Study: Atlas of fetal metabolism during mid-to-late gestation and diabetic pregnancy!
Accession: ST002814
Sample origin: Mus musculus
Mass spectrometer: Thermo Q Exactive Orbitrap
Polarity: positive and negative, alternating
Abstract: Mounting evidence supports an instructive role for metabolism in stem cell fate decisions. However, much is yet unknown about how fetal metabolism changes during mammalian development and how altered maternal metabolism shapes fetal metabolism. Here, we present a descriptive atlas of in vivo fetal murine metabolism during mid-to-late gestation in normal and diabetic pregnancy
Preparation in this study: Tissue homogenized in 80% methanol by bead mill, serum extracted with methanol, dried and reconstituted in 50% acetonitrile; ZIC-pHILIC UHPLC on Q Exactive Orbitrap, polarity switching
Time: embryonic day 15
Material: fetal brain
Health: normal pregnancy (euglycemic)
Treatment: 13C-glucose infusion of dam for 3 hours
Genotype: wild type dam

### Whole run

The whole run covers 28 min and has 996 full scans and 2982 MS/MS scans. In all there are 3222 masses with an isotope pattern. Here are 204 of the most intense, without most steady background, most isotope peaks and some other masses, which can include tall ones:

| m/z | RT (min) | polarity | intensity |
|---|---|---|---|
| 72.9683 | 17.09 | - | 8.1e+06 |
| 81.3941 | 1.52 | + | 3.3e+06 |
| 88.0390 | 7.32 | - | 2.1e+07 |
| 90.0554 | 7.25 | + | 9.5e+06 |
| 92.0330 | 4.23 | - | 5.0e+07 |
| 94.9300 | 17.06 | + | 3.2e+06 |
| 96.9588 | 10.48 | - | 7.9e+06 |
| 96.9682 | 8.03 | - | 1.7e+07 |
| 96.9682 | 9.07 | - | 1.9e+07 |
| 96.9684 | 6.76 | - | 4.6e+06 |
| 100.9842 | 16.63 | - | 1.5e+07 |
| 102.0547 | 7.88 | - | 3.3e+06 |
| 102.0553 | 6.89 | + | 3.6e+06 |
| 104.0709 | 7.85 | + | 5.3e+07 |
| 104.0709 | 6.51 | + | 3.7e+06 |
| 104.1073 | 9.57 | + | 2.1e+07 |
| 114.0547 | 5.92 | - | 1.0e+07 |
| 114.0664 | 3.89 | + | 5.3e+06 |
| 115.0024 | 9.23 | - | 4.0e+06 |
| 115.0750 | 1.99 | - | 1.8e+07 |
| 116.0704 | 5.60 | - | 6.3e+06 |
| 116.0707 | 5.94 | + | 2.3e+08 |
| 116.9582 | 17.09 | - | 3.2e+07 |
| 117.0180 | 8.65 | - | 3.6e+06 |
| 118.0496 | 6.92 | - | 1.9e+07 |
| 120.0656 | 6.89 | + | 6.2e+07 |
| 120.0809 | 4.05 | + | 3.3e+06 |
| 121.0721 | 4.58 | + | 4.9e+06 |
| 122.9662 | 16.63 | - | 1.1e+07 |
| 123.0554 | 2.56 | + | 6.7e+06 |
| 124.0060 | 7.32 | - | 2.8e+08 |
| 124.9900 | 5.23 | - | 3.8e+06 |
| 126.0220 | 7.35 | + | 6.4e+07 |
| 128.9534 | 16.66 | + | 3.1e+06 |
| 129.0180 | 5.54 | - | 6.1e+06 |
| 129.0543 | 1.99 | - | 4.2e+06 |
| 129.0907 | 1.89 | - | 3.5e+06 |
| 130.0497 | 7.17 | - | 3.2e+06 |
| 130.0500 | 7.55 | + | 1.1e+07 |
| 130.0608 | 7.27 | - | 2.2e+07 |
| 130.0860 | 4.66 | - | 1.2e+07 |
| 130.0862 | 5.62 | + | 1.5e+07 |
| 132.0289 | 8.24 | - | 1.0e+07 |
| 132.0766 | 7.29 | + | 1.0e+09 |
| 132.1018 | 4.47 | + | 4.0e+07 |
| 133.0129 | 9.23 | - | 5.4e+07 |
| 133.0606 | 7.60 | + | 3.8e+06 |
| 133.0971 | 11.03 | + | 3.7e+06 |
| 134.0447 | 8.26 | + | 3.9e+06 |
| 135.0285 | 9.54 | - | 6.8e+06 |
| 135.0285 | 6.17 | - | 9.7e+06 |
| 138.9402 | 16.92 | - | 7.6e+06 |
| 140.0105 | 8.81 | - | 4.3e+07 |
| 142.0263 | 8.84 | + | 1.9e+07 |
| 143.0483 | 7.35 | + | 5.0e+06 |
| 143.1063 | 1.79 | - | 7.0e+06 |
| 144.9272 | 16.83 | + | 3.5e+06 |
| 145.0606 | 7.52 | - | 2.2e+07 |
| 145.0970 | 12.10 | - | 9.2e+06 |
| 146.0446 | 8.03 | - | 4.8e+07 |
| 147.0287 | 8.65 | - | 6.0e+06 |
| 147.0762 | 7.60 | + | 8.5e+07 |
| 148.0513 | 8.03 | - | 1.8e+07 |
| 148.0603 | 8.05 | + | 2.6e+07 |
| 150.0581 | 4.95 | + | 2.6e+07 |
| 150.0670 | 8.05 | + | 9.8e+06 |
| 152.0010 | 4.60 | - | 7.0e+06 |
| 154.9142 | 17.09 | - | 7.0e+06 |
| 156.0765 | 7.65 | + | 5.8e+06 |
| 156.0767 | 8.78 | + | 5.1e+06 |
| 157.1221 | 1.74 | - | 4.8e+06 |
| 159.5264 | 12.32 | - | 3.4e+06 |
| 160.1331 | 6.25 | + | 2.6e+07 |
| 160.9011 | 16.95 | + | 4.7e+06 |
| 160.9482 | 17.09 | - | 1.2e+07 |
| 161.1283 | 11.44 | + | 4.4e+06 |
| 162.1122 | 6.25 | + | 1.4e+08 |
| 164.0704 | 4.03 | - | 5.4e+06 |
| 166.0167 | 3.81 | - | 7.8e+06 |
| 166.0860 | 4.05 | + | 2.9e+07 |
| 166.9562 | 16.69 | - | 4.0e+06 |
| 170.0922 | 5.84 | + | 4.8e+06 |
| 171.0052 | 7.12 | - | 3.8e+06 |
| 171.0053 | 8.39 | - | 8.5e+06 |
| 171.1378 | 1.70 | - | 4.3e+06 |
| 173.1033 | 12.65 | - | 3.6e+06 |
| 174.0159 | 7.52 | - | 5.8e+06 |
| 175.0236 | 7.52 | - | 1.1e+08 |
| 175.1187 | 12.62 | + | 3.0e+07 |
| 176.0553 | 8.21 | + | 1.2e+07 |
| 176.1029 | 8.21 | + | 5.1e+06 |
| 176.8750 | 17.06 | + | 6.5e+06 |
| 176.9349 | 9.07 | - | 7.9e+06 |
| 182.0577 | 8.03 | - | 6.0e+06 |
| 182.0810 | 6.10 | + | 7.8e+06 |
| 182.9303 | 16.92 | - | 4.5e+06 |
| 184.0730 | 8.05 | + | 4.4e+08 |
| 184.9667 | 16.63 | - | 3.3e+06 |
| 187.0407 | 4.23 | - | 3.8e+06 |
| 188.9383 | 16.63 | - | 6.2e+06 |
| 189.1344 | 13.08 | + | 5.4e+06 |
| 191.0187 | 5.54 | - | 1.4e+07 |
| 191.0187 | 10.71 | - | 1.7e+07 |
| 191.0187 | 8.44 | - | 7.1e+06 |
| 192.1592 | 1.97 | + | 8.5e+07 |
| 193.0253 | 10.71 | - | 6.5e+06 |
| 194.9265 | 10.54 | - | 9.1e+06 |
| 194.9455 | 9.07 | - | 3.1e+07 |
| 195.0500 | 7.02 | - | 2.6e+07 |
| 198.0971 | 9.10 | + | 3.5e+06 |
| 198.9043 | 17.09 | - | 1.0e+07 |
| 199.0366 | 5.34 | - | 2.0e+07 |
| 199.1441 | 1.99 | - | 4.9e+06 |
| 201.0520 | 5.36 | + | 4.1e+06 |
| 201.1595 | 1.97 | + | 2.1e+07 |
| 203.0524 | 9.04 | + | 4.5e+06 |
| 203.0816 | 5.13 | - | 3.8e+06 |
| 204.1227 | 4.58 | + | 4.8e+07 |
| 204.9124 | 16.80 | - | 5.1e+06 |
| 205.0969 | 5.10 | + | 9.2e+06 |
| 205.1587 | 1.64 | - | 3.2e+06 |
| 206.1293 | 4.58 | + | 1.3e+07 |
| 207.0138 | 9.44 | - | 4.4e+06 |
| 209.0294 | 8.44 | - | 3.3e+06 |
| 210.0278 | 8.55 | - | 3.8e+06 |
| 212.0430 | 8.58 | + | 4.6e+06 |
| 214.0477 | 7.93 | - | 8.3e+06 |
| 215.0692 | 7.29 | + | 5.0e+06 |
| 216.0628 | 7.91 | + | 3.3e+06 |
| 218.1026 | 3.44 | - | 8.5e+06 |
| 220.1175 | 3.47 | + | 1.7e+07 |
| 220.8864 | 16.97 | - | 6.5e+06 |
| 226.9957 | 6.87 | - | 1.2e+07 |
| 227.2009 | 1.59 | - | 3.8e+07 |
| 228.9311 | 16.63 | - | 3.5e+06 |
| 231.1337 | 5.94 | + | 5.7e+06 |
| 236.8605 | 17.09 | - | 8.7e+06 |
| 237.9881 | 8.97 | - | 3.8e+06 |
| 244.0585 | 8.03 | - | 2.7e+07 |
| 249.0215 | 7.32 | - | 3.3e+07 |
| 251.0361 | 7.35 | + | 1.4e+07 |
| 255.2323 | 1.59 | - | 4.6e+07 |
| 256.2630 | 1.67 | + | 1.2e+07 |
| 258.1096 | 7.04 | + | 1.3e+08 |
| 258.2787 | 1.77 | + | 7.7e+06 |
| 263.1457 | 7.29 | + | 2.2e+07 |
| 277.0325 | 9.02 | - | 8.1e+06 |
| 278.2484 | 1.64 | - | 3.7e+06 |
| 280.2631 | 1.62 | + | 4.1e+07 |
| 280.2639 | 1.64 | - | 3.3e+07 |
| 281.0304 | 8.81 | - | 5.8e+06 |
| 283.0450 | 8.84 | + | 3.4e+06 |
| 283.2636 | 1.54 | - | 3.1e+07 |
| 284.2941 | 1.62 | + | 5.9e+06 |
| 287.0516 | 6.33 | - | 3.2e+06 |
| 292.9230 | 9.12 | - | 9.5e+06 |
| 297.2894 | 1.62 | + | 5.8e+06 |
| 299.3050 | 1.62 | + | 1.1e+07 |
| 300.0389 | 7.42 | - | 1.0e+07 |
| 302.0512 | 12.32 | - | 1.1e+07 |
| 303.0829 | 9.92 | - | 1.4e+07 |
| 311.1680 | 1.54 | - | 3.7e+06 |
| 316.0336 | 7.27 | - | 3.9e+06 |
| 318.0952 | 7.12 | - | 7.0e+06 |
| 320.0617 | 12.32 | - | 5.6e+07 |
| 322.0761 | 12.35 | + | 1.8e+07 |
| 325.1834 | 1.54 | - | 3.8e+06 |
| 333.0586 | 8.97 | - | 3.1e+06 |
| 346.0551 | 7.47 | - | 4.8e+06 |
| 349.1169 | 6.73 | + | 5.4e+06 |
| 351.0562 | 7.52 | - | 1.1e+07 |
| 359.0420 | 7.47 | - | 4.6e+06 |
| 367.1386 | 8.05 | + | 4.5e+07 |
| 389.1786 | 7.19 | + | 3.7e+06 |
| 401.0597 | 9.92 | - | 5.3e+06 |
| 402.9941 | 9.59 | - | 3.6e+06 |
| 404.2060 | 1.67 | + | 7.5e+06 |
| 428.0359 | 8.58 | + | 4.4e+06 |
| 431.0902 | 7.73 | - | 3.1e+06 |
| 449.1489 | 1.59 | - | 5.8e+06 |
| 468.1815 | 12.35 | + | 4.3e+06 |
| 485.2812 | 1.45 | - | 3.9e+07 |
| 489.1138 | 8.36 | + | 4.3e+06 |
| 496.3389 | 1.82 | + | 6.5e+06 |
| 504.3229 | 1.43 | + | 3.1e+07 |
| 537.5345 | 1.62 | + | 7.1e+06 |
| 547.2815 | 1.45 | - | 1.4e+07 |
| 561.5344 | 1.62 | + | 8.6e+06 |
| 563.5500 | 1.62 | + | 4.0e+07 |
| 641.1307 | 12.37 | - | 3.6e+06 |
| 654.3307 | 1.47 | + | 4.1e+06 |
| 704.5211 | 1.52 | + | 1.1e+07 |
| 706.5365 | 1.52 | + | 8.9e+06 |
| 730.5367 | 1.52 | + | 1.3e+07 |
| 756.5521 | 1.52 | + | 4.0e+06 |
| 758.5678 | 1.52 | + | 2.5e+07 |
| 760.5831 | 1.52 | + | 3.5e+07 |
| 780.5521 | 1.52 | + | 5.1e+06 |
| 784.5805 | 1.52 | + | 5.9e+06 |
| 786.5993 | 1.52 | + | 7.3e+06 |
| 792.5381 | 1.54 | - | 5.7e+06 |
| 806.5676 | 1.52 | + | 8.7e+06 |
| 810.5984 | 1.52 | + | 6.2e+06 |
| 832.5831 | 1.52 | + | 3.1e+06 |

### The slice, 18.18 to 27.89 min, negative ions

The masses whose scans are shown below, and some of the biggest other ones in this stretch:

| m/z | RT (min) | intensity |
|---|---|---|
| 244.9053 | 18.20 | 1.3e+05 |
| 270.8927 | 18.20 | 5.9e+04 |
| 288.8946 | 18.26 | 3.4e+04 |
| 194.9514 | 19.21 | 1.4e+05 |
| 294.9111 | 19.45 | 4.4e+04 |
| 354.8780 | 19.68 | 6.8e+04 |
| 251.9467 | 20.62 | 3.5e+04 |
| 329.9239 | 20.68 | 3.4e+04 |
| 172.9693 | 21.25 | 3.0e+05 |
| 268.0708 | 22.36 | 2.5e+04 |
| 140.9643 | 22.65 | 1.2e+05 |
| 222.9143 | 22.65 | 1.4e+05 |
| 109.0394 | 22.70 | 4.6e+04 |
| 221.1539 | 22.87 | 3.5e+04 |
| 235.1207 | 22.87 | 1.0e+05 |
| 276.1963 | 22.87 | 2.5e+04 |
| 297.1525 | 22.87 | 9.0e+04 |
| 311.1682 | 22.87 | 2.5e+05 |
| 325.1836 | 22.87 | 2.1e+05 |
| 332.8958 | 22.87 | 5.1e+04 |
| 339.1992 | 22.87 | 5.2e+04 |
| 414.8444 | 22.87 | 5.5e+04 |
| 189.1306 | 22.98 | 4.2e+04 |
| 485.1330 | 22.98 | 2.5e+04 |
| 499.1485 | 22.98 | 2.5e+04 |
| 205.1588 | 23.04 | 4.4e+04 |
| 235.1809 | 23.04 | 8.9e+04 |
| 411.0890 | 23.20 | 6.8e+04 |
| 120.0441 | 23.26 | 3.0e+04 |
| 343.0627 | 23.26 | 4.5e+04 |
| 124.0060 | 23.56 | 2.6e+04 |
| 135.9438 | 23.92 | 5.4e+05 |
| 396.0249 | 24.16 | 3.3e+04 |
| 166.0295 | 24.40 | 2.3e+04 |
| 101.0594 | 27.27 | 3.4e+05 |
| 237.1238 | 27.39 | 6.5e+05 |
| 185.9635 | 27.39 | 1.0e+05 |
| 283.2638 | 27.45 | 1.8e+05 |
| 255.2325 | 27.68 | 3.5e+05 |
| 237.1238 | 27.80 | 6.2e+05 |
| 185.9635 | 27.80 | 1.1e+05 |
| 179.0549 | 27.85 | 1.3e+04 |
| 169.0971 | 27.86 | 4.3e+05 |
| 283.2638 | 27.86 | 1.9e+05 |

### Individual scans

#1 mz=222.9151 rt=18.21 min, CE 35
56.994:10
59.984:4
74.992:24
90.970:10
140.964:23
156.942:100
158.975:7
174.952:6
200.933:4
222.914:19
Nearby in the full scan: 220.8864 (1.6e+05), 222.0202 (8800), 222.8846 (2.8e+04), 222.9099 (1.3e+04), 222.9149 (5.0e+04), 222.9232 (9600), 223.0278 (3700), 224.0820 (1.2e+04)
Reads as inorganic or metal-containing ion. The spectrum may be mixed.

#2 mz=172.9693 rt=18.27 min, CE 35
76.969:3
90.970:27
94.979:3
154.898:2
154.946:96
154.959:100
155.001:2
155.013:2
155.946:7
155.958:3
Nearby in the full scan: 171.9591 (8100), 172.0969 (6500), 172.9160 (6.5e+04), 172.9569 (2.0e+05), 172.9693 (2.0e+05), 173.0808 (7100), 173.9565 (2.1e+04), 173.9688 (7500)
Reads as inorganic or metal-containing ion. The spectrum may be mixed.

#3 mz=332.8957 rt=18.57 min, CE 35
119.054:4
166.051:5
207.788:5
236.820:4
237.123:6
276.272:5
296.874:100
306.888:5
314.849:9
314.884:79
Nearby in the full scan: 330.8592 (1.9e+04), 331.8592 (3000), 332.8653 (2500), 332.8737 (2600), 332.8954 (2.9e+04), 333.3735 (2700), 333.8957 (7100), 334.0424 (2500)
Reads as inorganic or metal-containing ion.

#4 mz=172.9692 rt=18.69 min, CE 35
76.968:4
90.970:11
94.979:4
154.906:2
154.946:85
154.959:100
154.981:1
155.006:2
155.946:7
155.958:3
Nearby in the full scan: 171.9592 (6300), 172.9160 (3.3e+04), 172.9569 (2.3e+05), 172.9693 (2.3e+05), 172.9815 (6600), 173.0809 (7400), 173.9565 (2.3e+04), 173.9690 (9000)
Reads as inorganic or metal-containing ion. The spectrum may be mixed.

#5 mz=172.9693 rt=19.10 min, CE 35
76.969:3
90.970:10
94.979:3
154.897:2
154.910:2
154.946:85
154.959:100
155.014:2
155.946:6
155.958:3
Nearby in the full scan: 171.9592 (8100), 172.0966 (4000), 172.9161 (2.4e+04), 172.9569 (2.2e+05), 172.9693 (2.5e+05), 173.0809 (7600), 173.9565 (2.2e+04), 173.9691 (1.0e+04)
Reads as inorganic or metal-containing ion. The spectrum may be mixed.

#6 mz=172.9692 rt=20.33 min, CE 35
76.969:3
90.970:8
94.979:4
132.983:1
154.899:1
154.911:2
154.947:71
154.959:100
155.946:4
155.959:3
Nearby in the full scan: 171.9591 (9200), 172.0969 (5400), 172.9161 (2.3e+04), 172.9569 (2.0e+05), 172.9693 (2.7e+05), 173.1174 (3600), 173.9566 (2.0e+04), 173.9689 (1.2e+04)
Reads as inorganic or metal-containing ion.

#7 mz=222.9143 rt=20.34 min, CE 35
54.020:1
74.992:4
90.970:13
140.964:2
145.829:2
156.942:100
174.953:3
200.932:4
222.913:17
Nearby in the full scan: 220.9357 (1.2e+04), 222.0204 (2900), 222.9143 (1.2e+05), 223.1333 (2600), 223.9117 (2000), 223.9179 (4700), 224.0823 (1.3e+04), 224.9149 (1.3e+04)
Reads as inorganic or metal-containing ion.

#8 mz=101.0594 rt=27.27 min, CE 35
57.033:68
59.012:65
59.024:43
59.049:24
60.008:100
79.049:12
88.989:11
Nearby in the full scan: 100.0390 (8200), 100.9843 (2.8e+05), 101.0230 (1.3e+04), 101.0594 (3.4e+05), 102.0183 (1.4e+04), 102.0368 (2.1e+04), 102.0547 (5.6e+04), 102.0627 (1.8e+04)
Losses from the precursor: C2H2O to 59.049, C3H6 to 59.012. Formula: undetermined. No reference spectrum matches.

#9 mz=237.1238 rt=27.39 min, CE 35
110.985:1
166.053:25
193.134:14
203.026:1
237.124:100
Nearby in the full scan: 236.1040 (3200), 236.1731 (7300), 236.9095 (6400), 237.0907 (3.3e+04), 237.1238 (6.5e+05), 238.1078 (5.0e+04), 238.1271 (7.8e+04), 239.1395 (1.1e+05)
Ion formula probably C12H17N2O3-.

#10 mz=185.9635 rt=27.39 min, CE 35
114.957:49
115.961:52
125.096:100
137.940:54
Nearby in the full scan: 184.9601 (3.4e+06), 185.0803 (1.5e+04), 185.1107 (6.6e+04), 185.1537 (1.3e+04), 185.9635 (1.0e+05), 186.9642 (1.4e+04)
Reads as inorganic or metal-containing ion.

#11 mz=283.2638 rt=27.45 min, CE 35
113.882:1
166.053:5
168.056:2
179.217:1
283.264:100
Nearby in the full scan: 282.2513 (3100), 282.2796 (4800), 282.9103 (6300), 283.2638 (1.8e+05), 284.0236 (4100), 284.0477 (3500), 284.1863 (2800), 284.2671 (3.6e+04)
The ion is C18H35O2-.

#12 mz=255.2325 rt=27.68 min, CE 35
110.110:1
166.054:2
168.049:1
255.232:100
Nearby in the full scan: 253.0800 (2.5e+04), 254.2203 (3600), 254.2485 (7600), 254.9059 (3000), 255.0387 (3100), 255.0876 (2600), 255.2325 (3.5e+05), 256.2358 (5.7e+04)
The ion is C16H31O2-.

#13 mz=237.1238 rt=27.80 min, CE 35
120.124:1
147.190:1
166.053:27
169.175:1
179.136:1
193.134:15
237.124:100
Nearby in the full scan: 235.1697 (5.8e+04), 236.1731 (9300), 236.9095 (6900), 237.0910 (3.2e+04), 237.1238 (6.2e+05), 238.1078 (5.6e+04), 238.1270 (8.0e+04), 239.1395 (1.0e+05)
Ion formula probably C12H17N2O3-. A better scan would help confirm this.

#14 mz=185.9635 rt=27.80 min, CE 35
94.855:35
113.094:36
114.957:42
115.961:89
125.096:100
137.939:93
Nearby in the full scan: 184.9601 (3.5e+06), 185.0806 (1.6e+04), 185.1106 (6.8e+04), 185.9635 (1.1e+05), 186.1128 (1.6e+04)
Reads as inorganic or metal-containing ion.

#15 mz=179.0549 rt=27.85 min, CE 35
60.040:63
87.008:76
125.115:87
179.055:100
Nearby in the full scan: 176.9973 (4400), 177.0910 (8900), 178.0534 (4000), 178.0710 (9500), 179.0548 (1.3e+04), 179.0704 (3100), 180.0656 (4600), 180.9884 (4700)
Ion formula probably C6H11O6-. Another ion of the same compound would help confirm this.

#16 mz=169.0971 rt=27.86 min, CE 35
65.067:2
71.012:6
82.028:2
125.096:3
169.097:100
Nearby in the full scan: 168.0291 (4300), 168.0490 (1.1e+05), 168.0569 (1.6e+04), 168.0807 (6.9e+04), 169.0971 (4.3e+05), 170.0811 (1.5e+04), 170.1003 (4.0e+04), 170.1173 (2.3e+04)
The ion is C8H13N2O2-. A better scan would help confirm this.

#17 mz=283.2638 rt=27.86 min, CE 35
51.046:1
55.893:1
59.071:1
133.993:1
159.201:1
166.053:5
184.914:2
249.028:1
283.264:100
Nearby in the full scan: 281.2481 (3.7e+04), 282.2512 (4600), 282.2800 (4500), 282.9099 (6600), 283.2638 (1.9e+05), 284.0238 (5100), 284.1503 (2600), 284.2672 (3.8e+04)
Ion formula probably C18H35O2-.

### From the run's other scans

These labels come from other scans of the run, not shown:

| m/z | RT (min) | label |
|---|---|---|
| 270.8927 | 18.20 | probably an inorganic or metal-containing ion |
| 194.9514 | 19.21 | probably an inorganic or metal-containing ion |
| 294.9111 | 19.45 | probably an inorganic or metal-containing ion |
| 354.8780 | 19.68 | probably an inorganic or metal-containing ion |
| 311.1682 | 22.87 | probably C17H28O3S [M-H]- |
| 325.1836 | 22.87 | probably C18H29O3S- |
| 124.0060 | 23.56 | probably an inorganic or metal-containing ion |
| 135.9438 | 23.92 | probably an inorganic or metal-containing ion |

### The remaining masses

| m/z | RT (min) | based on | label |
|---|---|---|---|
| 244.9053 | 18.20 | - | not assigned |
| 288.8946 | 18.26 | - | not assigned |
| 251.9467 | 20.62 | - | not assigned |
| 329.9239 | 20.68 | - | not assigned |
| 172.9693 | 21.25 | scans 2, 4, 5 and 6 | probably an inorganic or metal-containing ion |
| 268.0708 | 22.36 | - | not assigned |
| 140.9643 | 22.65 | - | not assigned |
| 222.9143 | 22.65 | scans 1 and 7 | probably an inorganic or metal-containing ion |
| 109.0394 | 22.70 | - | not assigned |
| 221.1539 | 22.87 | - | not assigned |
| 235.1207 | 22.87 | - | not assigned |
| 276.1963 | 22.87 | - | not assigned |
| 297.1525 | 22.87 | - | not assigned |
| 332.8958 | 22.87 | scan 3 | probably an inorganic or metal-containing ion |
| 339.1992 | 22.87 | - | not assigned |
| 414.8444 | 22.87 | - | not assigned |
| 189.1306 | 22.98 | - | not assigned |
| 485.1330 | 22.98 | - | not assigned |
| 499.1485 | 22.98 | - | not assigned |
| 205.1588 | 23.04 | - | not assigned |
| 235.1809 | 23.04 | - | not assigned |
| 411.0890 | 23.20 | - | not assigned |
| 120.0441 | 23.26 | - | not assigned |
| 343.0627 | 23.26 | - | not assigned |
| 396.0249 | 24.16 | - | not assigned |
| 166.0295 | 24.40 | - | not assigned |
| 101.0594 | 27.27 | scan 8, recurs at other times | not assigned (perhaps background, or a peak's tail) |
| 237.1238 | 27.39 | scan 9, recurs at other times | tentatively C12H17N2O3- (perhaps background, or a peak's tail) |
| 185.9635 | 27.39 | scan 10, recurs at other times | probably an inorganic or metal-containing ion (perhaps background, or a peak's tail) |
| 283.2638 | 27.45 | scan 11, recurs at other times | probably C18H35O2- (perhaps background, or a peak's tail) |
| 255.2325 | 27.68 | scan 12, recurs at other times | probably C16H31O2- (perhaps background, or a peak's tail) |
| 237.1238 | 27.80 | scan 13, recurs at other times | tentatively C12H17N2O3- (perhaps background, or a peak's tail) |
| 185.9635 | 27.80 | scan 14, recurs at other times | probably an inorganic or metal-containing ion (perhaps background, or a peak's tail) |
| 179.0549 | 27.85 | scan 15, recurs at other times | tentatively C6H11O6- (perhaps background, or a peak's tail) |
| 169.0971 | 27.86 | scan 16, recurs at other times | probably C8H13N2O2- (perhaps background, or a peak's tail) |
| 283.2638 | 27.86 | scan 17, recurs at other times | tentatively C18H35O2- (perhaps background, or a peak's tail) |